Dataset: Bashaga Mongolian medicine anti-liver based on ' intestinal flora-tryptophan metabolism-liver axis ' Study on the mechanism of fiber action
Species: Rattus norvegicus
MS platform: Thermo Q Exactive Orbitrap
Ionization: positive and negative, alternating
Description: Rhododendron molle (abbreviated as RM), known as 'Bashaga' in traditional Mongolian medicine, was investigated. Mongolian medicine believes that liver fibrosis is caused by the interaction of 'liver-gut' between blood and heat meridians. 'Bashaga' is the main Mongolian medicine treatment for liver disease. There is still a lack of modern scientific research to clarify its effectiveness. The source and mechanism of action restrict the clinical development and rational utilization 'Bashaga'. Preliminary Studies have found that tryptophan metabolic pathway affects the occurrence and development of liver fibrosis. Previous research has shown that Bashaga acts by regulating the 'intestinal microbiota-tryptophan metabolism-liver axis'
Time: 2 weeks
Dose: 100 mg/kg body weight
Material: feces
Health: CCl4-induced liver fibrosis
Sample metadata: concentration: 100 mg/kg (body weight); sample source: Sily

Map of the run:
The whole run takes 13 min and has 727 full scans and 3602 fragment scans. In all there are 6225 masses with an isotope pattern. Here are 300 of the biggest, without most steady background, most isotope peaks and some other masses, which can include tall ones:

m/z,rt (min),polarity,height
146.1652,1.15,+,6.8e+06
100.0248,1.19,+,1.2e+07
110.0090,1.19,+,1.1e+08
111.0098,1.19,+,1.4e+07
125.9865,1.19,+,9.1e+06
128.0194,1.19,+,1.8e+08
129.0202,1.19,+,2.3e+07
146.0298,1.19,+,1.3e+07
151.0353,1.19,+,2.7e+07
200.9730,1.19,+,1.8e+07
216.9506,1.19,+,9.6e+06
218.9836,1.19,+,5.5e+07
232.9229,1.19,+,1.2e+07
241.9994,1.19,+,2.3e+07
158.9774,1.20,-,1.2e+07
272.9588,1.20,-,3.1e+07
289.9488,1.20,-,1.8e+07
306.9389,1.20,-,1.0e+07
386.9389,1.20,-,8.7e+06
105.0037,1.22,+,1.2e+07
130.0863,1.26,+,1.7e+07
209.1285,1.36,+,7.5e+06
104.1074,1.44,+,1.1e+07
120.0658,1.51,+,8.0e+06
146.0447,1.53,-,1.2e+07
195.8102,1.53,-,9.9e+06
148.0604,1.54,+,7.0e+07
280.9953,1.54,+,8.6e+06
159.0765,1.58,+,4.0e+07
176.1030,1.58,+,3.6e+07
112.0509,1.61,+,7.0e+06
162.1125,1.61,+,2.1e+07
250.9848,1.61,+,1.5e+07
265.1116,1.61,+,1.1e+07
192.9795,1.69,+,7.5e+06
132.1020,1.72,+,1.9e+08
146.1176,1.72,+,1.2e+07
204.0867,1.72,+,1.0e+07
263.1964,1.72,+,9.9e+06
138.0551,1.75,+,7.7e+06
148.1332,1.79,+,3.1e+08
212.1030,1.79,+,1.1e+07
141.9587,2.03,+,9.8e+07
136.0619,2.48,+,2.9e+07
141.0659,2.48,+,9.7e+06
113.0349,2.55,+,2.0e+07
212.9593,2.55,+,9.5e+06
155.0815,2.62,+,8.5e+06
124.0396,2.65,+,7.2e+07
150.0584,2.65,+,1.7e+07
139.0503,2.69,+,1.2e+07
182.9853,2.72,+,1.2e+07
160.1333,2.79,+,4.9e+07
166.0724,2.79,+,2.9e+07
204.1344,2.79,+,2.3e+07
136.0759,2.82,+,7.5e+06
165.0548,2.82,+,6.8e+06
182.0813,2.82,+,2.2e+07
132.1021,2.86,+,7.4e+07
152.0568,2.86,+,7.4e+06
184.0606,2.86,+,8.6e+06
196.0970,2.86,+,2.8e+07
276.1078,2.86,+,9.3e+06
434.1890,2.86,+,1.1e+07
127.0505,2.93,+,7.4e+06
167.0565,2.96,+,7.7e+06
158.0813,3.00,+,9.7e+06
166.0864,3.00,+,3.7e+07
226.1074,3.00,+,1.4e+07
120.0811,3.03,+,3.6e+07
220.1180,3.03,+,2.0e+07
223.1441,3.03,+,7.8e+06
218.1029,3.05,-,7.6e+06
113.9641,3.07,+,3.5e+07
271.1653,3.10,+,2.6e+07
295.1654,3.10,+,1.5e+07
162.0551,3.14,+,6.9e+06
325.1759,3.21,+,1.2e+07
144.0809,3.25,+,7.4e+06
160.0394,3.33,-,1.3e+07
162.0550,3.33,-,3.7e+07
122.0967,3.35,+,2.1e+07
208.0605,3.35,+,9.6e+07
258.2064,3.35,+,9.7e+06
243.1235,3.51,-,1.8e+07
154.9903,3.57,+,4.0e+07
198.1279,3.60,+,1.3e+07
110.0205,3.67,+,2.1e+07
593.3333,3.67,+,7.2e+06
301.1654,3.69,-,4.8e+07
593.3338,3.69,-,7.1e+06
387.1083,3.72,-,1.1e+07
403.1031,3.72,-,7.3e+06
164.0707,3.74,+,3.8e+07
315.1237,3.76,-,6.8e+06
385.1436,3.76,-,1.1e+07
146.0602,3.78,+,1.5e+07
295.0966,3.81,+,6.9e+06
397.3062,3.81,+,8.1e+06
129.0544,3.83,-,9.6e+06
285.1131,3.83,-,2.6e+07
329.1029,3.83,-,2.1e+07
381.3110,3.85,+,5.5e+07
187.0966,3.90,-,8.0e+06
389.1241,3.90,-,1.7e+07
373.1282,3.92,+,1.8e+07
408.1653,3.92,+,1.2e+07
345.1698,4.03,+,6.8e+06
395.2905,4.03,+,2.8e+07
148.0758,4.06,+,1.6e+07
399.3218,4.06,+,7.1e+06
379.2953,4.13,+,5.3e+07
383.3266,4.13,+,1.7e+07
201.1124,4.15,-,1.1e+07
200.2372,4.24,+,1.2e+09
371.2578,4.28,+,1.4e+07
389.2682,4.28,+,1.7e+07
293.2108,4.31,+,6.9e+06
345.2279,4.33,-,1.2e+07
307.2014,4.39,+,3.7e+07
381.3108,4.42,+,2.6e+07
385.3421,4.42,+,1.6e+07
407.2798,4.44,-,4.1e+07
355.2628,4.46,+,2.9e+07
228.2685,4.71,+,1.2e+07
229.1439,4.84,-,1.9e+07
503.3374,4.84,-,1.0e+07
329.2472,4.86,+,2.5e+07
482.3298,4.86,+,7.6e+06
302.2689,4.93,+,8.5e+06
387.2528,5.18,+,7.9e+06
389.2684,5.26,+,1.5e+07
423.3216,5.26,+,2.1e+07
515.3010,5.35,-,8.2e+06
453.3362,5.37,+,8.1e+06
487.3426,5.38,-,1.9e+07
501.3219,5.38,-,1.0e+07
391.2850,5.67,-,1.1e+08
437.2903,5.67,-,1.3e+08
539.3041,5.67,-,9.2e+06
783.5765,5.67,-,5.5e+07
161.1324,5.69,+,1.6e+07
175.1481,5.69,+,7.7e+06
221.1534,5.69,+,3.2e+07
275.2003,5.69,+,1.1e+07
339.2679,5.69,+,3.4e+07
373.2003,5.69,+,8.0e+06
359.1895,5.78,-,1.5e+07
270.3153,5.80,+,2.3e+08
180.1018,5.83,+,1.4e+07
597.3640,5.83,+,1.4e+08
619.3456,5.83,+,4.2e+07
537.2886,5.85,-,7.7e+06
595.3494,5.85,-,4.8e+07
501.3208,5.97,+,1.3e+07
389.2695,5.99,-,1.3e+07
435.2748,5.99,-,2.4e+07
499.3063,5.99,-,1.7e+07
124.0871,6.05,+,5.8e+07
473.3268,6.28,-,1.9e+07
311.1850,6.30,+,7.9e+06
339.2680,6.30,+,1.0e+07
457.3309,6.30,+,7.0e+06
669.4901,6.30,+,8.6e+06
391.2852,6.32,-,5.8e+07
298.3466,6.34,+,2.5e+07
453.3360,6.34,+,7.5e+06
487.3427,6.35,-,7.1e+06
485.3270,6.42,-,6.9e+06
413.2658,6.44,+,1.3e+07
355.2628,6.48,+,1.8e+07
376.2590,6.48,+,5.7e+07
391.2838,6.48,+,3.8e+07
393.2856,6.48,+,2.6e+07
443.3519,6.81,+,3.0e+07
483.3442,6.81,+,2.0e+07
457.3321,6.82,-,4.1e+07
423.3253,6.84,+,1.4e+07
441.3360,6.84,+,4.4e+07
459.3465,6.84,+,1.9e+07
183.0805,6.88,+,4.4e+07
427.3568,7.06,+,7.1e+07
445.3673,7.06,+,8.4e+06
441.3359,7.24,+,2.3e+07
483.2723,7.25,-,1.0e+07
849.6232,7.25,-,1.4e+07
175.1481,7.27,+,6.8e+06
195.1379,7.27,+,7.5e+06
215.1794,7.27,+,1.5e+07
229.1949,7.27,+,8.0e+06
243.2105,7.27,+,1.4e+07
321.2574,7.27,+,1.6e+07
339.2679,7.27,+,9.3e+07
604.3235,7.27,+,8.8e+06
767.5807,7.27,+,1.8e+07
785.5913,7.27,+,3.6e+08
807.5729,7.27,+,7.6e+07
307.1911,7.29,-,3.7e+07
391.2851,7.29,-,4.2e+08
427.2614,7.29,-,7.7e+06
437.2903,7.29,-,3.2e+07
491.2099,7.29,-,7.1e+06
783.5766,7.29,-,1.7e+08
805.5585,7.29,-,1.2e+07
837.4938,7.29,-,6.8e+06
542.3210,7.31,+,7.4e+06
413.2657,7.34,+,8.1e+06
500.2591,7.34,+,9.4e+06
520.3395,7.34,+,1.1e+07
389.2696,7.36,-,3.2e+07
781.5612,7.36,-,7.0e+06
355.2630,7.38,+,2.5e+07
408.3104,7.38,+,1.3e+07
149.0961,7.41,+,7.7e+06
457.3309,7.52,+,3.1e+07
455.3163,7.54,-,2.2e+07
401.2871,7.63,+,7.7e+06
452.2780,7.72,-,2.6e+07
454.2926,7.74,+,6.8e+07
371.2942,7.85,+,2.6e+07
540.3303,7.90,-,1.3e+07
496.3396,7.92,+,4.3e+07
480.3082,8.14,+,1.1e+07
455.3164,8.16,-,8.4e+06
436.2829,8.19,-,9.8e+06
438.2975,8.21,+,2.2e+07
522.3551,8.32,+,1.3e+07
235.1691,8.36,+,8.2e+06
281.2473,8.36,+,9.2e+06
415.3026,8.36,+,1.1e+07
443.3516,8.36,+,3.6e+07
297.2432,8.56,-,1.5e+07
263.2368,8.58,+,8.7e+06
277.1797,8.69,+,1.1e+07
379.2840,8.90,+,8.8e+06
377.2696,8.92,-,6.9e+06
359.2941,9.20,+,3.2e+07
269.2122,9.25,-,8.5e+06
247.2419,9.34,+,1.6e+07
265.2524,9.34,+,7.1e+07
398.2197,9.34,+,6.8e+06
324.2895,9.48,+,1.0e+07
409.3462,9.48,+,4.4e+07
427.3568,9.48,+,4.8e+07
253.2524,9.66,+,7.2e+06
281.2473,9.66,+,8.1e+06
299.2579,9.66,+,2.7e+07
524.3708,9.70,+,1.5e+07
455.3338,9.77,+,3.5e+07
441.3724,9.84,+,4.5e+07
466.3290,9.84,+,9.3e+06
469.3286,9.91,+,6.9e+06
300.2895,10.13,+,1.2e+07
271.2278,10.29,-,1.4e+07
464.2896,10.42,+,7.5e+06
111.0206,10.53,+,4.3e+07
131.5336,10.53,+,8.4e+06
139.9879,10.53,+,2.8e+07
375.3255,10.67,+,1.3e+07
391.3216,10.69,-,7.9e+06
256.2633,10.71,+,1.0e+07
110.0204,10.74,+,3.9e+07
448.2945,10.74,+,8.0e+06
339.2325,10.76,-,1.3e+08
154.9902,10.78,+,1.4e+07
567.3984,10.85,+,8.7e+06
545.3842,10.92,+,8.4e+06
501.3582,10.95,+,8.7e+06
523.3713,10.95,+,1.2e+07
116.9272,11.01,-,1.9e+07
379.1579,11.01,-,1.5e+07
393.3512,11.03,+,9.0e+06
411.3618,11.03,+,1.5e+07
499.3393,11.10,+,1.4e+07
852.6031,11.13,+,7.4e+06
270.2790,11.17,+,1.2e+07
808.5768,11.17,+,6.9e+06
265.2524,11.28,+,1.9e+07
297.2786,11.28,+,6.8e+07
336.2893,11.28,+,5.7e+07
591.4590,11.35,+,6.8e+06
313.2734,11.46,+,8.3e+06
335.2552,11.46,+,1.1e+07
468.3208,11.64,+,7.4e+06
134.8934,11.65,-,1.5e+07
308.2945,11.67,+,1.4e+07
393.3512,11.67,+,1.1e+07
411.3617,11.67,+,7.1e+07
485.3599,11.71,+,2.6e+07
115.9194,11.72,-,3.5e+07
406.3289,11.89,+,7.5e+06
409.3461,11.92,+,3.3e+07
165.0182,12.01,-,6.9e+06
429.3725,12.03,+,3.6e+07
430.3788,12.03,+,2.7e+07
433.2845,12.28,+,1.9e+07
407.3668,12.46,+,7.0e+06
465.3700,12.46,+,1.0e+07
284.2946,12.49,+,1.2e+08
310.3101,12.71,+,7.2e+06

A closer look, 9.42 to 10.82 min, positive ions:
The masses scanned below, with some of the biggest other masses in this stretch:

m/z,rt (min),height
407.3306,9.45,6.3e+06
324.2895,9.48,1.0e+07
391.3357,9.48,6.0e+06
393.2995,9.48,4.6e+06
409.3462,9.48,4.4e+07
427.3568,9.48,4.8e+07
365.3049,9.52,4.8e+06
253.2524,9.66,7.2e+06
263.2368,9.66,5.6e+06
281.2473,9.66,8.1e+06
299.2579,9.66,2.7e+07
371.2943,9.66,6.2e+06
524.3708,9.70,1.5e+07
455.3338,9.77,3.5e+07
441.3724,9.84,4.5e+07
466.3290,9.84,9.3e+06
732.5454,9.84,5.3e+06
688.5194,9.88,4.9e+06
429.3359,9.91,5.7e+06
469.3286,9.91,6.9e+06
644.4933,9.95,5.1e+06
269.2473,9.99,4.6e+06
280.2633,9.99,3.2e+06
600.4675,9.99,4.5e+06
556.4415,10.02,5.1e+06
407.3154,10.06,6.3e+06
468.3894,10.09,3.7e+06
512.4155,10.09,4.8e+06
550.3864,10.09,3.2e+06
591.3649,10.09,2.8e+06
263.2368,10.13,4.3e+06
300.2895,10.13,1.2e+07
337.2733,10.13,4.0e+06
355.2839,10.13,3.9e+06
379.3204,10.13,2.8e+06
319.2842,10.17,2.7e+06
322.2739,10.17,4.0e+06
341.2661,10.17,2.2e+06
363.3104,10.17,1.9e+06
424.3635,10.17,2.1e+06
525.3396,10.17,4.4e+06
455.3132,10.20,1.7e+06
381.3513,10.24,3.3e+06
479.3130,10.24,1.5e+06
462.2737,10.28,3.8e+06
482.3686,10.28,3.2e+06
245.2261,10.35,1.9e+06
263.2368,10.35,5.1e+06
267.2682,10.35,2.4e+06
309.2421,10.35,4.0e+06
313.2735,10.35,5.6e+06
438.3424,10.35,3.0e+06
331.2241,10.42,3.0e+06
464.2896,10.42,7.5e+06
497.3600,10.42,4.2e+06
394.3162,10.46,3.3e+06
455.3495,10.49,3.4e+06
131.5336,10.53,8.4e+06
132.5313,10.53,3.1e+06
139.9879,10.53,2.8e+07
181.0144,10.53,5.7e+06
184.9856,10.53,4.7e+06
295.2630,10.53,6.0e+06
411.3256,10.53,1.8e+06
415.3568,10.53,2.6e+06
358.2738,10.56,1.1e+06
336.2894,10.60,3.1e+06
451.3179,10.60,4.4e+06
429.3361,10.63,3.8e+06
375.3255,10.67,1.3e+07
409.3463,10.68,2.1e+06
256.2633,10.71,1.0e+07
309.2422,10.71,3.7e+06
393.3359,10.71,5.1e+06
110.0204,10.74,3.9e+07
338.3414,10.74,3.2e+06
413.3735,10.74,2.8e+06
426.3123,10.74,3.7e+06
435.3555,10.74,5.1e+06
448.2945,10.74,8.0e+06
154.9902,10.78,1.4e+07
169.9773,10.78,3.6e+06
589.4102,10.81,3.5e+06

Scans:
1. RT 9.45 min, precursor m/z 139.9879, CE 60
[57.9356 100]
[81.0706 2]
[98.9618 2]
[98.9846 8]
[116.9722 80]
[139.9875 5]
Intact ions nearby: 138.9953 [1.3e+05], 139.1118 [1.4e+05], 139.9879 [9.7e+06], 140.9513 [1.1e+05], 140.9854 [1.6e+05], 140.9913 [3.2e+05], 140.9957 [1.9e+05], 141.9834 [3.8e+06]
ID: Reads as inorganic or metal-containing ion. Estimated probability 0.80.

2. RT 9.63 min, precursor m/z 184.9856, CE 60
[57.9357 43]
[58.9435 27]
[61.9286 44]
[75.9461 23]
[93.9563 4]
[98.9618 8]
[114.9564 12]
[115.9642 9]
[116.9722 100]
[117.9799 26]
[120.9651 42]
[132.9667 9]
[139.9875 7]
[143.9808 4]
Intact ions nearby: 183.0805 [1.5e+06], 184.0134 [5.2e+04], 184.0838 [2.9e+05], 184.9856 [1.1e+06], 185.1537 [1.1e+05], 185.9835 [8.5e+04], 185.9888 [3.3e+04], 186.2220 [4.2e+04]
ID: Reads as inorganic or metal-containing ion. Estimated probability 0.80.

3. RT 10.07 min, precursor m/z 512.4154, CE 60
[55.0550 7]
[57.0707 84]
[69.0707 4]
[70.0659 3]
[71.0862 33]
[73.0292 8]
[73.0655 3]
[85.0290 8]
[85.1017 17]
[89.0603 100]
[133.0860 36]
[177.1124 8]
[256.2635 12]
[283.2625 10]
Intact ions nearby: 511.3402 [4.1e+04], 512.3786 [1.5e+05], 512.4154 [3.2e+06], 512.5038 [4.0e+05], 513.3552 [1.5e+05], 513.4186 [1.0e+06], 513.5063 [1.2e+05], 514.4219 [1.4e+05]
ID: [M+NH4]+ of C26H54O8; a weak lead is Dodecylheptaglycol, CCCCCCCCCCCCOCCOCCOCCOCCOCCOCCOCCO or something close to it. Estimated probability 0.52. Likely class: Organooxygen compounds.
Peak formulas, by exact mass:
177.1124 C8H17O4+
133.0860 C6H13O3+
89.0603 C4H9O2+
85.1017 C6H13+
85.0290 C4H5O2+
73.0292 C3H5O2+
71.0862 C5H11+
57.0707 C4H9+
55.0550 C4H7+

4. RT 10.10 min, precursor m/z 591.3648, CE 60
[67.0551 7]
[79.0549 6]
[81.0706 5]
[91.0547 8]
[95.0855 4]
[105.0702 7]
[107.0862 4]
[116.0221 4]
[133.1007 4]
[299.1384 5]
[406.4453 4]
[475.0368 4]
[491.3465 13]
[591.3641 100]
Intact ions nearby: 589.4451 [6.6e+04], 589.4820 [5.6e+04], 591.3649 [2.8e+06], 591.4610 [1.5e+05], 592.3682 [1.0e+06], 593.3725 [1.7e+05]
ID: By mass alone: 107.0862 C8H11+, 105.0702 C8H9+, 95.0855 C7H11+, 91.0547 C7H7+, 81.0706 C6H9+, 79.0549 C6H7+.

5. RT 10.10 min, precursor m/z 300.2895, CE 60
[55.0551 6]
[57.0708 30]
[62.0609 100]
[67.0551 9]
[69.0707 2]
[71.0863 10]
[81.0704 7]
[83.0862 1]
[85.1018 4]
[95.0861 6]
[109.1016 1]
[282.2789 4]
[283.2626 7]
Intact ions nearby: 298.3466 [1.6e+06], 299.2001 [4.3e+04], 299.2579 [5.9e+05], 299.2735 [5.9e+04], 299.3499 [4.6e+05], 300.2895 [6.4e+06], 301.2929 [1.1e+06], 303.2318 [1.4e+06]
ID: [M+H]+ of C18H37NO2; probably Palmitoylethanolamide, CCCCCCCCCCCCCCCC(=O)NCCO or a near isomer. Estimated probability 0.88.
Peak formulas, by exact mass:
95.0861 C7H11+
81.0704 C6H9+
71.0863 C5H11+
67.0551 C5H7+
62.0609 C2H8NO+
57.0708 C4H9+
55.0551 C4H7+

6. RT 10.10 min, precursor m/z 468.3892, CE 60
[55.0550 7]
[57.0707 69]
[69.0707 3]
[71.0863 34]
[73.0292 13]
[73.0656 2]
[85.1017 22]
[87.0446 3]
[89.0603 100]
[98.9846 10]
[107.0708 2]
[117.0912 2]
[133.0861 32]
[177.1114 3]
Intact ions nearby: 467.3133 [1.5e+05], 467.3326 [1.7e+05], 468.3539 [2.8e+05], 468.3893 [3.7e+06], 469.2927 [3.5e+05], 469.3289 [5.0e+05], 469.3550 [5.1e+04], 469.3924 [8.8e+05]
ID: [M+NH4]+ of C24H50O7; a weak lead is Hexaethylene glycol monododecyl ether, CCCCCCCCCCCCOCCOCCOCCOCCOCCOCCO or something close to it. Estimated probability 0.54. Likely class: Organooxygen compounds.
Peak formulas, by exact mass:
85.1017 C6H13+
73.0292 C3H5O2+
71.0863 C5H11+
57.0707 C4H9+
55.0550 C4H7+

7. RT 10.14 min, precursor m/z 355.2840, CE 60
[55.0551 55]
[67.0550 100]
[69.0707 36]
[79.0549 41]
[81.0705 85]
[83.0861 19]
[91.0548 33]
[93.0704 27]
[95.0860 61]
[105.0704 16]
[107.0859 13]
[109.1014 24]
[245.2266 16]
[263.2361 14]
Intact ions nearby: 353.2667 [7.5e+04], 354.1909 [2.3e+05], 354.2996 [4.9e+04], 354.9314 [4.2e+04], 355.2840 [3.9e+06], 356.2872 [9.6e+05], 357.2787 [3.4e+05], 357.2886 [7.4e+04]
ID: Level 3: C21H38O4 | [M+H]+ | MG 18:2 or isomer.
Peak formulas, by exact mass:
109.1014 C8H13+
107.0859 C8H11+
105.0704 C8H9+
95.0860 C7H11+
93.0704 C7H9+
91.0548 C7H7+
83.0861 C6H11+
81.0705 C6H9+
79.0549 C6H7+
69.0707 C5H9+
67.0550 C5H7+
55.0551 C4H7+

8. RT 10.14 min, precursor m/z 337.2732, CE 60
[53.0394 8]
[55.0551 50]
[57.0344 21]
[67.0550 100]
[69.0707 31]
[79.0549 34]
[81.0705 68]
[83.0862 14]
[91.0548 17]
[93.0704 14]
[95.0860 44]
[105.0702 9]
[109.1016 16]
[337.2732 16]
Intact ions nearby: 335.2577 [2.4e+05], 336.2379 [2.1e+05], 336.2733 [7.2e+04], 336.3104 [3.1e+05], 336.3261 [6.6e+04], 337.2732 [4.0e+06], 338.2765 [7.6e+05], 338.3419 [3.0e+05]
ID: Comes out with scan 7, and the two masses fit one molecule, C21H38O4, as [M+H]+ there and [M+H-H2O]+ here. Tentatively the lipid MG 18:2 (C21H38O4, [M+H-H2O]+). Estimated probability 0.70.
Peak formulas, by exact mass:
337.2732 C21H37O3+ precursor
109.1016 C8H13+
105.0702 C8H9+
95.0860 C7H11+
93.0704 C7H9+
91.0548 C7H7+
83.0862 C6H11+
81.0705 C6H9+
79.0549 C6H7+
69.0707 C5H9+
67.0550 C5H7+
57.0344 C3H5O+
55.0551 C4H7+
53.0394 C4H5+

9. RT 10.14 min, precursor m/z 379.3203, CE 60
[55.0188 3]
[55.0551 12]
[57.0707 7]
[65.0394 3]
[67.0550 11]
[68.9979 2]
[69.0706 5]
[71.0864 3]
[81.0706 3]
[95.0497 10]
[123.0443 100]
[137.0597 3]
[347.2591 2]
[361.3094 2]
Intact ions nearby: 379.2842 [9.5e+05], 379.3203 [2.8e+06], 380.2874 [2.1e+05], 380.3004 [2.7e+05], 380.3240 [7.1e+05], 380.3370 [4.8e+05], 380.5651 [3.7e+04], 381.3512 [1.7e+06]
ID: Likely formula C24H42O3 ([M+H]+, ion C24H43O3+). Estimated probability 0.99.
Structure candidates for C24H42O3 [M+H]+, most likely first:
0.11 CCCCCCCCCCCCCCCCC(O)Cc1cc(O)cc(O)c1 (in silico)
0.89 none of these
Peak formulas, by exact mass:
123.0443 C7H7O2+
95.0497 C6H7O+
69.0706 C5H9+
67.0550 C5H7+
57.0707 C4H9+
55.0551 C4H7+

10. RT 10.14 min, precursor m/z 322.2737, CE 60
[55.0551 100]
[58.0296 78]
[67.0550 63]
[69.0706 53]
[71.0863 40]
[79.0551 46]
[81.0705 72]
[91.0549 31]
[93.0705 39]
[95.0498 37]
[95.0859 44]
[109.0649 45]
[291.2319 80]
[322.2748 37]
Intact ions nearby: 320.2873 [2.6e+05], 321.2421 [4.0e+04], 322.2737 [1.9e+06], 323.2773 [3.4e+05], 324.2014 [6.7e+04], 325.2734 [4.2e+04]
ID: Likely formula C20H35NO2 ([M+H]+, ion C20H36NO2+). Estimated probability 0.91.
Structure candidates for C20H35NO2 [M+H]+, most likely first:
0.11 CCCCCc1cc(C)c(CCCCCCCCC(=O)NC)o1 (in silico)
0.89 none of these
Peak formulas, by exact mass:
322.2748 C20H36NO2+ precursor
109.0649 C7H9O+
95.0859 C7H11+
95.0498 C6H7O+
93.0705 C7H9+
91.0549 C7H7+
81.0705 C6H9+
79.0551 C6H7+
71.0863 C5H11+
69.0706 C5H9+
67.0550 C5H7+
58.0296 C2H4NO+
55.0551 C4H7+

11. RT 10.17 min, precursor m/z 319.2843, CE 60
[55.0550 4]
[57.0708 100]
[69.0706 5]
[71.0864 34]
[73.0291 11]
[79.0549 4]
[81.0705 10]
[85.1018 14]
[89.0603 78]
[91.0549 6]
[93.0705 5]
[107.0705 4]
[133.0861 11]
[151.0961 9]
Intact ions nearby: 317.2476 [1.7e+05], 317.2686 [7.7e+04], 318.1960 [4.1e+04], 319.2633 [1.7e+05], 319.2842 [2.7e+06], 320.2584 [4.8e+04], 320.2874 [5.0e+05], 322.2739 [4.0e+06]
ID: Triethylene Glycol Monododecyl Ether, C18H38O4, [M+H]+, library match (level 2). SMILES C(CCCCCCC)CCCCOCCOCCOCCO Chain, branch and double-bond positions are not determined.
Peak formulas, by exact mass:
151.0961 C6H15O4+
85.1018 C6H13+
71.0864 C5H11+
69.0706 C5H9+
57.0708 C4H9+

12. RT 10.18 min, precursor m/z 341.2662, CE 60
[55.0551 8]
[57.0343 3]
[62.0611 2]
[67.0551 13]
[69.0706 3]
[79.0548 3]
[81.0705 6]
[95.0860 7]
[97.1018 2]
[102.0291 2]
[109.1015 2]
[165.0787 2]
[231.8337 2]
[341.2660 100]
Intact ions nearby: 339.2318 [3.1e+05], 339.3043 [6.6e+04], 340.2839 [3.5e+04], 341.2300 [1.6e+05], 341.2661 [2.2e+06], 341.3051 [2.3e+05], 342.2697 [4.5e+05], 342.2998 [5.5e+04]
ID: Comes out with scan 11, and together they fit one molecule, C18H38O4, as [M+H]+ there and [M+Na]+ here. [M+Na]+ of C18H38O4; probably Triethylene Glycol Monododecyl Ether, CCCCCCCCCCCCOCCOCCOCCO or a near isomer. Estimated probability 0.72. Likely class: Organooxygen compounds. This ion alone may not settle the call.
Peak formulas, by exact mass:
341.2660 C18H38NaO4+ precursor
109.1015 C8H13+
97.1018 C7H13+
95.0860 C7H11+
81.0705 C6H9+
79.0548 C6H7+
69.0706 C5H9+
67.0551 C5H7+
57.0343 C3H5O+
55.0551 C4H7+

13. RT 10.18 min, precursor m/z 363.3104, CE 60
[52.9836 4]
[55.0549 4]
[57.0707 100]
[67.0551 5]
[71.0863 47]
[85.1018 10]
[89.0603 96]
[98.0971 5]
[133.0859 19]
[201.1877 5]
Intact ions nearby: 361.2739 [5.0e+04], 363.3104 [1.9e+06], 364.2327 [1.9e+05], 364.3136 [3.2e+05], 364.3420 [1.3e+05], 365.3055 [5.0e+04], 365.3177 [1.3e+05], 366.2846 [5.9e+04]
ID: [M+H]+ of C20H42O5; probably 3,6,9,12-Tetraoxatetracosan-1-ol, CCCCCCCCCCCCOCCOCCOCCOCCO or a near isomer. Estimated probability 0.89.
Peak formulas, by exact mass:
85.1018 C6H13+
71.0863 C5H11+
67.0551 C5H7+
57.0707 C4H9+
55.0549 C4H7+

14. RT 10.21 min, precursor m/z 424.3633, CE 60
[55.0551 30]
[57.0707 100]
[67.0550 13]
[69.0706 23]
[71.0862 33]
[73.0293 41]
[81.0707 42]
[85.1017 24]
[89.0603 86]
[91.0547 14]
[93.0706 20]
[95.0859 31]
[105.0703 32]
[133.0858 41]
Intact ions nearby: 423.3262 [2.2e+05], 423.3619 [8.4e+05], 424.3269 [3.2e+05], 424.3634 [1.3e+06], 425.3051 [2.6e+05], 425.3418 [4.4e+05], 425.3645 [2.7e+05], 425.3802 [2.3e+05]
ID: [M+NH4]+ of C22H46O6; a weak lead is Laureth-5, CCCCCCCCCCCCOCCOCCOCCOCCOCCO or something close to it. Estimated probability 0.56.
Structure candidates for C22H46O6 [M+NH4]+, most likely first:
0.47 Laureth-5, CCCCCCCCCCCCOCCOCCOCCOCCOCCO
0.53 none of these
Peak formulas, by exact mass:
105.0703 C8H9+
95.0859 C7H11+
93.0706 C7H9+
91.0547 C7H7+
85.1017 C6H13+
81.0707 C6H9+
73.0293 C3H5O2+
71.0862 C5H11+
69.0706 C5H9+
67.0550 C5H7+
57.0707 C4H9+
55.0551 C4H7+

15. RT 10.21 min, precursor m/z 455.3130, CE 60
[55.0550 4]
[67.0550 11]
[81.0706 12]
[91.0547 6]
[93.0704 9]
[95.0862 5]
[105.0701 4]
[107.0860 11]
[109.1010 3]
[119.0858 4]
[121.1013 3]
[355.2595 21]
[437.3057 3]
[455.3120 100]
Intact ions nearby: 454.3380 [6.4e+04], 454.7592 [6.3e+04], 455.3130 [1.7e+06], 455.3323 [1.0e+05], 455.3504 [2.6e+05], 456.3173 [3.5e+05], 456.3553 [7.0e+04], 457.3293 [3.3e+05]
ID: Mass differences fit H2O to 437.3057. By mass alone: 121.1013 C9H13+, 119.0858 C9H11+, 107.0860 C8H11+, 105.0701 C8H9+, 95.0862 C7H11+, 93.0704 C7H9+, 91.0547 C7H7+, 81.0706 C6H9+, 67.0550 C5H7+.

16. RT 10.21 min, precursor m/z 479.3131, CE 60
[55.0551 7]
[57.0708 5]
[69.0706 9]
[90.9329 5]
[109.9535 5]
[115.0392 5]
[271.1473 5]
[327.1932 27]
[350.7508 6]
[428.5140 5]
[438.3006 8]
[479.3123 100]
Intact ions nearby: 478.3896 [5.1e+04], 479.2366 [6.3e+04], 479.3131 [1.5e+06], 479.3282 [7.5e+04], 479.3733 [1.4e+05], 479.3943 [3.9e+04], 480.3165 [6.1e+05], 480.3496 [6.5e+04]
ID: By mass alone: 115.0392 C5H7O3+, 69.0706 C5H9+.

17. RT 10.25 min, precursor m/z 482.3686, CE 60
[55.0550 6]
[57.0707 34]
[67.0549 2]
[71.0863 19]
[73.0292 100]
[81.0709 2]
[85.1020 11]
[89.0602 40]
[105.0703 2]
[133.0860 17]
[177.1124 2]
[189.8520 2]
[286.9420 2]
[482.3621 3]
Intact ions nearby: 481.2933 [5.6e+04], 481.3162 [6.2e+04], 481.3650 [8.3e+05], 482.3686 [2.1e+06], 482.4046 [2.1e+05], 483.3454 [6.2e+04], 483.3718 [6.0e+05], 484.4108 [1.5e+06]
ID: Best ion formula, uncertain: C24H52NO8+. Estimated probability 0.59.
Peak formulas, by exact mass:
133.0860 C6H13O3+
89.0602 C4H9O2+
85.1020 C6H13+
73.0292 C3H5O2+
71.0863 C5H11+
57.0707 C4H9+
55.0550 C4H7+

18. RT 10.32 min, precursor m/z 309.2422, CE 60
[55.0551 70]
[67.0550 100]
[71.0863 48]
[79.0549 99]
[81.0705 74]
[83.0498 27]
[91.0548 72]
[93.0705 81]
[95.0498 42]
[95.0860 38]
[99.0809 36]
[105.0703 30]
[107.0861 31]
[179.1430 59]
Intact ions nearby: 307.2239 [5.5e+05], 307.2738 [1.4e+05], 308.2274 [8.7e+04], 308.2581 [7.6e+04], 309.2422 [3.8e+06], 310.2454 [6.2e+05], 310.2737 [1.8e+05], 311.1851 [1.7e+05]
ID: Tentatively the lipid FA 18:3;O methyl ester (C19H32O3, [M+H]+). Estimated probability 0.61.
Peak formulas, by exact mass:
179.1430 C12H19O+
107.0861 C8H11+
105.0703 C8H9+
99.0809 C6H11O+
95.0860 C7H11+
95.0498 C6H7O+
93.0705 C7H9+
91.0548 C7H7+
83.0498 C5H7O+
81.0705 C6H9+
79.0549 C6H7+
71.0863 C5H11+
67.0550 C5H7+
55.0551 C4H7+

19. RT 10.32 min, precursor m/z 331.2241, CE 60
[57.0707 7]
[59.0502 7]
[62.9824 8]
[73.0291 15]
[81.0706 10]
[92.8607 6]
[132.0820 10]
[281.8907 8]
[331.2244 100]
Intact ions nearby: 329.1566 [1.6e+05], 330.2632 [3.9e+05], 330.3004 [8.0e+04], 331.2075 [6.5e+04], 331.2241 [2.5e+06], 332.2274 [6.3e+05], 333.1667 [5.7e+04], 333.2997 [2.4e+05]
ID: Tentatively the lipid FA 18:3;O methyl ester (C19H32O3, [M+Na]+). This ion alone may not settle the call. Estimated probability 0.60.
Peak formulas, by exact mass:
331.2244 C19H32NaO3+ precursor
81.0706 C6H9+
73.0291 C3H5O2+
59.0502 C3H7O+
57.0707 C4H9+

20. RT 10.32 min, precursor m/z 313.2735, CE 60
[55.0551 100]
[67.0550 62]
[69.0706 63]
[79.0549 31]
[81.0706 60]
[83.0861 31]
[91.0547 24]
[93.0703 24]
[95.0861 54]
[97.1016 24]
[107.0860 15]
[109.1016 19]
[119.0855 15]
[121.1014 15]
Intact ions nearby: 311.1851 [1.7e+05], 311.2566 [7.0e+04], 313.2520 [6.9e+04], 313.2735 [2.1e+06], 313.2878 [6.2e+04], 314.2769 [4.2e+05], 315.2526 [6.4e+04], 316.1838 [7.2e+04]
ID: Tentatively the lipid FA 18:1;O methyl ester (C19H36O3, [M+H]+). Estimated probability 0.85.
Peak formulas, by exact mass:
121.1014 C9H13+
119.0855 C9H11+
109.1016 C8H13+
107.0860 C8H11+
97.1016 C7H13+
95.0861 C7H11+
93.0703 C7H9+
91.0547 C7H7+
83.0861 C6H11+
81.0706 C6H9+
79.0549 C6H7+
69.0706 C5H9+
67.0550 C5H7+
55.0551 C4H7+

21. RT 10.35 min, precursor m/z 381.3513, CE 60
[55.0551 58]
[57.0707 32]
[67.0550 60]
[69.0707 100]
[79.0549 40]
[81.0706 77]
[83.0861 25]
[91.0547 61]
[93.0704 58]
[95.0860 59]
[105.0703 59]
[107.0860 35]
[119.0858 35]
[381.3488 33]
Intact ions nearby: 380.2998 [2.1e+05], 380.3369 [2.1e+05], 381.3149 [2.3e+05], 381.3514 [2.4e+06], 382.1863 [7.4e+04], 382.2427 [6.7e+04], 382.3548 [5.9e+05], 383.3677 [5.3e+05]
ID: Best ion formula, uncertain: C28H45+. Estimated probability 0.78.
Peak formulas, by exact mass:
381.3488 C28H45+ precursor
119.0858 C9H11+
107.0860 C8H11+
105.0703 C8H9+
95.0860 C7H11+
93.0704 C7H9+
91.0547 C7H7+
83.0861 C6H11+
81.0706 C6H9+
79.0549 C6H7+
69.0707 C5H9+
67.0550 C5H7+
57.0707 C4H9+
55.0551 C4H7+

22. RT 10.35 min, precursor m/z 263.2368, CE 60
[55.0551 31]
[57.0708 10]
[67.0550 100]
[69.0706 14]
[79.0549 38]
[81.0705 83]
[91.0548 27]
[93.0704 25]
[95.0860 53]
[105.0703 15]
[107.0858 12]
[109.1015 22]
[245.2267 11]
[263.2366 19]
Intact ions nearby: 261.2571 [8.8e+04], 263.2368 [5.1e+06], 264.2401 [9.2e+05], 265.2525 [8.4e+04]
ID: The ion is C18H31O+. Possibly formed in the source. Estimated probability 1.00.
Peak formulas, by exact mass:
263.2366 C18H31O+ precursor
245.2267 C18H29+ (H2O lost)
109.1015 C8H13+
107.0858 C8H11+
105.0703 C8H9+
95.0860 C7H11+
93.0704 C7H9+
91.0548 C7H7+
81.0705 C6H9+
79.0549 C6H7+
69.0706 C5H9+
67.0550 C5H7+
57.0708 C4H9+
55.0551 C4H7+

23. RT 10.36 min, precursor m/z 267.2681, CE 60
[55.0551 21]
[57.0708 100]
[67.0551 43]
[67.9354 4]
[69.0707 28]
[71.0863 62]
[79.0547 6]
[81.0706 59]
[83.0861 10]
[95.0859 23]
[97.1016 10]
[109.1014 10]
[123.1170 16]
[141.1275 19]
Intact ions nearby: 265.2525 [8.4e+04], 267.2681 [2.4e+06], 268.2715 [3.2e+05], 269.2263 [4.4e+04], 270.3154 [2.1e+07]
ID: The ion is C18H35O+. Estimated probability 1.00.
Peak formulas, by exact mass:
141.1275 C9H17O+
123.1170 C9H15+
109.1014 C8H13+
97.1016 C7H13+
95.0859 C7H11+
83.0861 C6H11+
81.0706 C6H9+
79.0547 C6H7+
71.0863 C5H11+
69.0707 C5H9+
67.0551 C5H7+
57.0708 C4H9+
55.0551 C4H7+

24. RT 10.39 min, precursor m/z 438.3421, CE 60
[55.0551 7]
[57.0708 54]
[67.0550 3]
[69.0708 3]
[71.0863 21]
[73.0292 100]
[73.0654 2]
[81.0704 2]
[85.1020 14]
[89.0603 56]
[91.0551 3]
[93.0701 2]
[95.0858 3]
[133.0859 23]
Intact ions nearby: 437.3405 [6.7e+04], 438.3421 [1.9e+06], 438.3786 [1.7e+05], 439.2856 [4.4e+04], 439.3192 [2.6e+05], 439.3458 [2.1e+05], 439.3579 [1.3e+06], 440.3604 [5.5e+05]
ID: Likely formula C22H44O7 ([M+NH4]+, ion C22H48NO7+). Estimated probability 0.80.
Peak formulas, by exact mass:
133.0859 C6H13O3+
89.0603 C4H9O2+
85.1020 C6H13+
73.0292 C3H5O2+
71.0863 C5H11+
57.0708 C4H9+
55.0551 C4H7+

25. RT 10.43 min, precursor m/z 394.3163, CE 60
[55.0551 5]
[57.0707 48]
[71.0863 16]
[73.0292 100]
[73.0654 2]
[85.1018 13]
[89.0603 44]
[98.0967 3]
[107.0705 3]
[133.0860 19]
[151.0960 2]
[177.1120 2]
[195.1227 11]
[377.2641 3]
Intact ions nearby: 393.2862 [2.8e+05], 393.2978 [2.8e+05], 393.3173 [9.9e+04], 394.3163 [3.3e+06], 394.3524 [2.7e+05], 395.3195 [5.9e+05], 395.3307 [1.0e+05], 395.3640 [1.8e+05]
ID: Likely formula C20H40O6 ([M+NH4]+, ion C20H44NO6+). Estimated probability 0.93. Likely class: Carboxylic acids and derivatives.
Peak formulas, by exact mass:
195.1227 C8H19O5+
133.0860 C6H13O3+
89.0603 C4H9O2+
85.1018 C6H13+
73.0292 C3H5O2+
71.0863 C5H11+
57.0707 C4H9+
55.0551 C4H7+

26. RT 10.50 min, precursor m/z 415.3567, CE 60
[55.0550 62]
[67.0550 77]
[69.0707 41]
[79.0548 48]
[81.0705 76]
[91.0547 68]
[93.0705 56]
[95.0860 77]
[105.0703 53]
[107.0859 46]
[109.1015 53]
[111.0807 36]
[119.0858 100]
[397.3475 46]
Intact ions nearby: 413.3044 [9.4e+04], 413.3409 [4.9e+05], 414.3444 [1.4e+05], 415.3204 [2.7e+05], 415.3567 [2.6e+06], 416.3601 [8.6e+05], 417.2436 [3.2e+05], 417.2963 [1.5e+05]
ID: The ion is C28H47O2+. Estimated probability 0.99.
Peak formulas, by exact mass:
397.3475 C28H45O+ (H2O lost)
119.0858 C9H11+
111.0807 C7H11O+
109.1015 C8H13+
107.0859 C8H11+
105.0703 C8H9+
95.0860 C7H11+
93.0705 C7H9+
91.0547 C7H7+
81.0705 C6H9+
79.0548 C6H7+
69.0707 C5H9+
67.0550 C5H7+
55.0550 C4H7+

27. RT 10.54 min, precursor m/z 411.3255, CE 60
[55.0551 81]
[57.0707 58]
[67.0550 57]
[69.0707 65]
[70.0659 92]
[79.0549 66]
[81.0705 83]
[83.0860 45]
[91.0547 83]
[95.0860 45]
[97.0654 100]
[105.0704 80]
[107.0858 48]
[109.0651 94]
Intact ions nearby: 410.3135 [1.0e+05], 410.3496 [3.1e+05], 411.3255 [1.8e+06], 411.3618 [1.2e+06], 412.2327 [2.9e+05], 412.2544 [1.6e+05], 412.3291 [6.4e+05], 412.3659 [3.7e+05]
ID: By mass alone: 109.0651 C7H9O+, 107.0858 C8H11+, 105.0704 C8H9+, 97.0654 C6H9O+, 95.0860 C7H11+, 91.0547 C7H7+, 83.0860 C6H11+, 81.0705 C6H9+, 79.0549 C6H7+, 70.0659 C4H8N+, 69.0707 C5H9+, 67.0550 C5H7+.

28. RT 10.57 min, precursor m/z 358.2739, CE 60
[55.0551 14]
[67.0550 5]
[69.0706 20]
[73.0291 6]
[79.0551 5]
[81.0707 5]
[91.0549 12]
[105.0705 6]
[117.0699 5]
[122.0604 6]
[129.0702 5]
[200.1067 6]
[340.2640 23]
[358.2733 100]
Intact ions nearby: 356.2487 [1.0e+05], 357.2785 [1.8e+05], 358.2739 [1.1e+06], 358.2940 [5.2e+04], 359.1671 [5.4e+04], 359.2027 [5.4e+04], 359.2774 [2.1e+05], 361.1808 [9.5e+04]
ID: Mass differences fit H2O to 340.2640. By mass alone: 129.0702 C10H9+, 122.0604 C7H8NO+, 117.0699 C9H9+, 105.0705 C8H9+, 91.0549 C7H7+, 81.0707 C6H9+, 73.0291 C3H5O2+, 69.0706 C5H9+, 67.0550 C5H7+.

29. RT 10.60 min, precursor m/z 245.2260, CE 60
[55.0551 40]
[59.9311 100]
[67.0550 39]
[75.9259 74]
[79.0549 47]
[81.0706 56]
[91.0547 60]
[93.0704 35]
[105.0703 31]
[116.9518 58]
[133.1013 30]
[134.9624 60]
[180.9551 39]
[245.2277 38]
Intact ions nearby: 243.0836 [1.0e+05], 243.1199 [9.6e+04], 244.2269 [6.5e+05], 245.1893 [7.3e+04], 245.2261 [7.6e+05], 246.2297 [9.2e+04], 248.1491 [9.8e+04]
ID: This mass peaks at the same time as that of scan 22, which has this ion among its fragments, so it may be a piece formed before the scan. Going by this scan only: Best ion formula, uncertain: C18H29+. Estimated probability 0.79.
Peak formulas, by exact mass:
245.2277 C18H29+ precursor
133.1013 C10H13+
105.0703 C8H9+
93.0704 C7H9+
91.0547 C7H7+
81.0706 C6H9+
79.0549 C6H7+
67.0550 C5H7+
55.0551 C4H7+

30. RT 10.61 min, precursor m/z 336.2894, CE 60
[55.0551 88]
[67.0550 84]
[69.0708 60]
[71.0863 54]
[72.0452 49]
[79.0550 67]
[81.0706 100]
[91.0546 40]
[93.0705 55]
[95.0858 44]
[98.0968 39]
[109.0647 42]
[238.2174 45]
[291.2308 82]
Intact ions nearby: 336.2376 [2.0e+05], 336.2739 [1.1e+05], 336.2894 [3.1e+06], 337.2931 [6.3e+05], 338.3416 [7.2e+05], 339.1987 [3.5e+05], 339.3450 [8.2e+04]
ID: The ion is C21H38NO2+. Estimated probability 0.96.
Peak formulas, by exact mass:
238.2174 C15H28NO+ (C6H10O lost)
109.0647 C7H9O+
98.0968 C6H12N+
95.0858 C7H11+
93.0705 C7H9+
91.0546 C7H7+
81.0706 C6H9+
79.0550 C6H7+
72.0452 C3H6NO+
71.0863 C5H11+
69.0708 C5H9+
67.0550 C5H7+
55.0551 C4H7+

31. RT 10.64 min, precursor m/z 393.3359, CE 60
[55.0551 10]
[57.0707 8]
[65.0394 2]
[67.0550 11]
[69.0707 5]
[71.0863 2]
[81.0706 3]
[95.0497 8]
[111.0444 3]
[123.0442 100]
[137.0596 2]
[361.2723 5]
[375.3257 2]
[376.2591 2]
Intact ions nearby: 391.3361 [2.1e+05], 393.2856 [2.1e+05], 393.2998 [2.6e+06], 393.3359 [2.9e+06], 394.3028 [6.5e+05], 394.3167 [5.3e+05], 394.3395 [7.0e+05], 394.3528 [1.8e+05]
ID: Likely formula C25H44O3 ([M+H]+, ion C25H45O3+). Estimated probability 0.99.
Structure candidates for C25H44O3 [M+H]+, most likely first:
0.10 5-(2-hydroxynonadecyl)benzene-1,3-diol, CCCCCCCCCCCCCCCCCC(O)Cc1cc(O)cc(O)c1 (in silico)
0.90 none of these
Peak formulas, by exact mass:
123.0442 C7H7O2+
95.0497 C6H7O+
69.0707 C5H9+
67.0550 C5H7+
57.0707 C4H9+
55.0551 C4H7+

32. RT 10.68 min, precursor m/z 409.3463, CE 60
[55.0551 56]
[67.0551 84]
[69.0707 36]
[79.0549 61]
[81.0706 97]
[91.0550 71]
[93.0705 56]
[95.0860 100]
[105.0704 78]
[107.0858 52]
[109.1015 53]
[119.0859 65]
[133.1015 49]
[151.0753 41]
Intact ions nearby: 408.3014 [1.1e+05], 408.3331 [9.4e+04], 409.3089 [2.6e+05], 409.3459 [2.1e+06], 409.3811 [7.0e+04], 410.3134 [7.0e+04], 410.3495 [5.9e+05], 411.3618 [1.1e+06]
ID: By mass alone: 133.1015 C10H13+, 119.0859 C9H11+, 109.1015 C8H13+, 107.0858 C8H11+, 105.0704 C8H9+, 95.0860 C7H11+, 93.0705 C7H9+, 91.0550 C7H7+, 81.0706 C6H9+, 79.0549 C6H7+, 69.0707 C5H9+.

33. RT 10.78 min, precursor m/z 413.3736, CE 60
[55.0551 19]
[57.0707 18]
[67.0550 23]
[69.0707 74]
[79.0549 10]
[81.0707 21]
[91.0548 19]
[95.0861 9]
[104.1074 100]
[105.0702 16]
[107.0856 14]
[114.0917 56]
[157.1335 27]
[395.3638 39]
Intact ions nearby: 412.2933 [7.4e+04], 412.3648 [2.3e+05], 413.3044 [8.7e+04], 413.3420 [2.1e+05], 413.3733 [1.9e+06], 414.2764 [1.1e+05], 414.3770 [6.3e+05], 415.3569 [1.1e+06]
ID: Best ion formula, uncertain: C24H49N2O3+. This ion alone may not settle the call. Estimated probability 0.82.
Peak formulas, by exact mass:
395.3638 C24H47N2O2+ (H2O lost)
157.1335 C8H17N2O+
114.0917 C6H12NO+
107.0856 C8H11+
105.0702 C8H9+
104.1074 C5H14NO+
95.0861 C7H11+
91.0548 C7H7+
81.0707 C6H9+
79.0549 C6H7+
69.0707 C5H9+
67.0550 C5H7+
57.0707 C4H9+
55.0551 C4H7+

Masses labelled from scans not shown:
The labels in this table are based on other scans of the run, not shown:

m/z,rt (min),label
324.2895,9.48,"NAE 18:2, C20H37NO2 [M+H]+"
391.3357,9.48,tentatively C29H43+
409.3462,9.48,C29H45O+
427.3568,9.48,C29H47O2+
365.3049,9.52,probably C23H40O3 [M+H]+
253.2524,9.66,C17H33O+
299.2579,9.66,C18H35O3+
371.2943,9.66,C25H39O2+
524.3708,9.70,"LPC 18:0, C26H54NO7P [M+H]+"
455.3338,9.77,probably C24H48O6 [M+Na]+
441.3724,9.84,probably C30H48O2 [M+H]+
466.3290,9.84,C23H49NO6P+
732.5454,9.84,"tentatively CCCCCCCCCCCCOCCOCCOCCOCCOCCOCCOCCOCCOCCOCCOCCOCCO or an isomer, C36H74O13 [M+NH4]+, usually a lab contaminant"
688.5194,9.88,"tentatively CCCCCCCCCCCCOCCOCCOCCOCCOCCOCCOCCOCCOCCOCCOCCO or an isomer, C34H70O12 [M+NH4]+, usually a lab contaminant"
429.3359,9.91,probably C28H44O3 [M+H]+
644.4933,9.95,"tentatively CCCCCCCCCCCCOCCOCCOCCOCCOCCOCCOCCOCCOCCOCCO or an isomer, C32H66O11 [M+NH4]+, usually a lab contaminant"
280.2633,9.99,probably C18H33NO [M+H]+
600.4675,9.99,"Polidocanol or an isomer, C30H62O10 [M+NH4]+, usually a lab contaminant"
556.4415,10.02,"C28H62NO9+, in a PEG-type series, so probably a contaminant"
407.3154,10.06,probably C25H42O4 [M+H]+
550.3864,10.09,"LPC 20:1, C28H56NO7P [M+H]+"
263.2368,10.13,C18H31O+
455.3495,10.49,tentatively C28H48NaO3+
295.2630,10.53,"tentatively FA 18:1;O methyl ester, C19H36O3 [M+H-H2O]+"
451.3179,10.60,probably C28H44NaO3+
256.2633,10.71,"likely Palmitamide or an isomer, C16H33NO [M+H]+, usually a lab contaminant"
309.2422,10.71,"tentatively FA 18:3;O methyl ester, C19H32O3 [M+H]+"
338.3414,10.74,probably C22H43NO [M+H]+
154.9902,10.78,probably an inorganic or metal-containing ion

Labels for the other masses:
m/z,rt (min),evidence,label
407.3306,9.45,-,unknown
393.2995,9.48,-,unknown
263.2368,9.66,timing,probably [M+H-2H2O]+ of the molecule that gives 299.2579 (C18H34O3)
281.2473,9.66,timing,probably [M+H-H2O]+ of the molecule that gives 299.2579 (C18H34O3)
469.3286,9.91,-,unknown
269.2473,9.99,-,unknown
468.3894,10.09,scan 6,"tentatively Hexaethylene glycol monododecyl ether or an isomer, C24H50O7 [M+NH4]+, usually a lab contaminant"
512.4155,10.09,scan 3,"tentatively Dodecylheptaglycol or an isomer, C26H54O8 [M+NH4]+, usually a lab contaminant"
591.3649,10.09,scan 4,unknown
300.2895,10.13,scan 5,"likely Palmitoylethanolamide or an isomer, C18H37NO2 [M+H]+"
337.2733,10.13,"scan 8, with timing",probably [M+H-H2O]+ of the molecule that gives 355.2839 (tentatively MG 18:2 or an isomer)
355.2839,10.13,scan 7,"tentatively MG 18:2 or an isomer, C21H38O4 [M+H]+"
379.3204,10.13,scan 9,probably C24H42O3 [M+H]+
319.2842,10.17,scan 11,"putatively Triethylene Glycol Monododecyl Ether or an isomer, C18H38O4 [M+H]+, usually a lab contaminant"
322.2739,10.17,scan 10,probably C20H35NO2 [M+H]+
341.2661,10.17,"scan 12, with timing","probably [M+Na]+ of the molecule that gives 319.2842 (putatively Triethylene Glycol Monododecyl Ether or an isomer), usually a lab contaminant"
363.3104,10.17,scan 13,"likely 3,6,9,12-Tetraoxatetracosan-1-ol or an isomer, C20H42O5 [M+H]+, usually a lab contaminant"
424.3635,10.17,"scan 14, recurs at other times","tentatively Laureth-5 or an isomer, C22H46O6 [M+NH4]+, usually a lab contaminant (perhaps background, or a peak's tail)"
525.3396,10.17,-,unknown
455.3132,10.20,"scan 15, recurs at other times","unknown (perhaps background, or a peak's tail)"
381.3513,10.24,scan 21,tentatively C28H45+
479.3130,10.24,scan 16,unknown
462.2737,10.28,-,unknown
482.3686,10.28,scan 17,"tentatively C24H52NO8+, in a PEG-type series, so probably a contaminant"
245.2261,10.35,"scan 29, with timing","C18H29+, probably an in-source fragment of the molecule that gives 263.2368 (C18H31O+)"
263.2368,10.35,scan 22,C18H31O+
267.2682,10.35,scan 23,C18H35O+
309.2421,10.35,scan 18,"tentatively FA 18:3;O methyl ester, C19H32O3 [M+H]+"
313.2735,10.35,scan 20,"tentatively FA 18:1;O methyl ester, C19H36O3 [M+H]+"
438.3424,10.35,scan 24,"probably C22H44O7 [M+NH4]+, in a PEG-type series, so probably a contaminant"
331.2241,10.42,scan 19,"tentatively FA 18:3;O methyl ester, C19H32O3 [M+Na]+"
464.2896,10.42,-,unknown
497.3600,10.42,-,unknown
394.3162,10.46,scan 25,"probably C20H40O6 [M+NH4]+, in a PEG-type series, so probably a contaminant"
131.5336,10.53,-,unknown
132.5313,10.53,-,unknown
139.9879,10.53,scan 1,probably an inorganic or metal-containing ion
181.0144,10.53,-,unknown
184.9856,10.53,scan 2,probably an inorganic or metal-containing ion
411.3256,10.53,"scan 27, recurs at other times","unknown (perhaps background, or a peak's tail)"
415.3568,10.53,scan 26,C28H47O2+
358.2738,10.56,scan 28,unknown
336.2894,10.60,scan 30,C21H38NO2+
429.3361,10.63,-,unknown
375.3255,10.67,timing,probably [M+H-H2O]+ of the molecule that gives 393.3359 (C25H44O3)
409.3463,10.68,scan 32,unknown
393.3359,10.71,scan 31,probably C25H44O3 [M+H]+
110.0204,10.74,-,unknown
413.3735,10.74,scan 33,tentatively C24H49N2O3+
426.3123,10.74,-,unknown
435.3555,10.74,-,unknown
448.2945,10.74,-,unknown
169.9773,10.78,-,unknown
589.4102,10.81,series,"likely an ethoxylated polymer, in a series 44.026 Da apart in neutral mass"

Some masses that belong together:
- At 9.66 min, 3 masses probably come from one molecule, C18H34O3: 299.2579 [M+H]+, 281.2473 [M+H-H2O]+ and 263.2368 [M+H-2H2O]+.
- At 10.13 min, 2 masses probably come from one molecule, tentatively MG 18:2 or an isomer (C21H38O4): 355.2839 [M+H]+ and 337.2733 [M+H-H2O]+.
- At 10.17 min, 2 masses probably come from one molecule, putatively Triethylene Glycol Monododecyl Ether or an isomer (C18H38O4), usually a lab contaminant: 319.2842 [M+H]+ and 341.2661 [M+Na]+.
- At 10.71 min, 2 masses probably come from one molecule, C25H44O3: 393.3359 [M+H]+ and 375.3255 [M+H-H2O]+.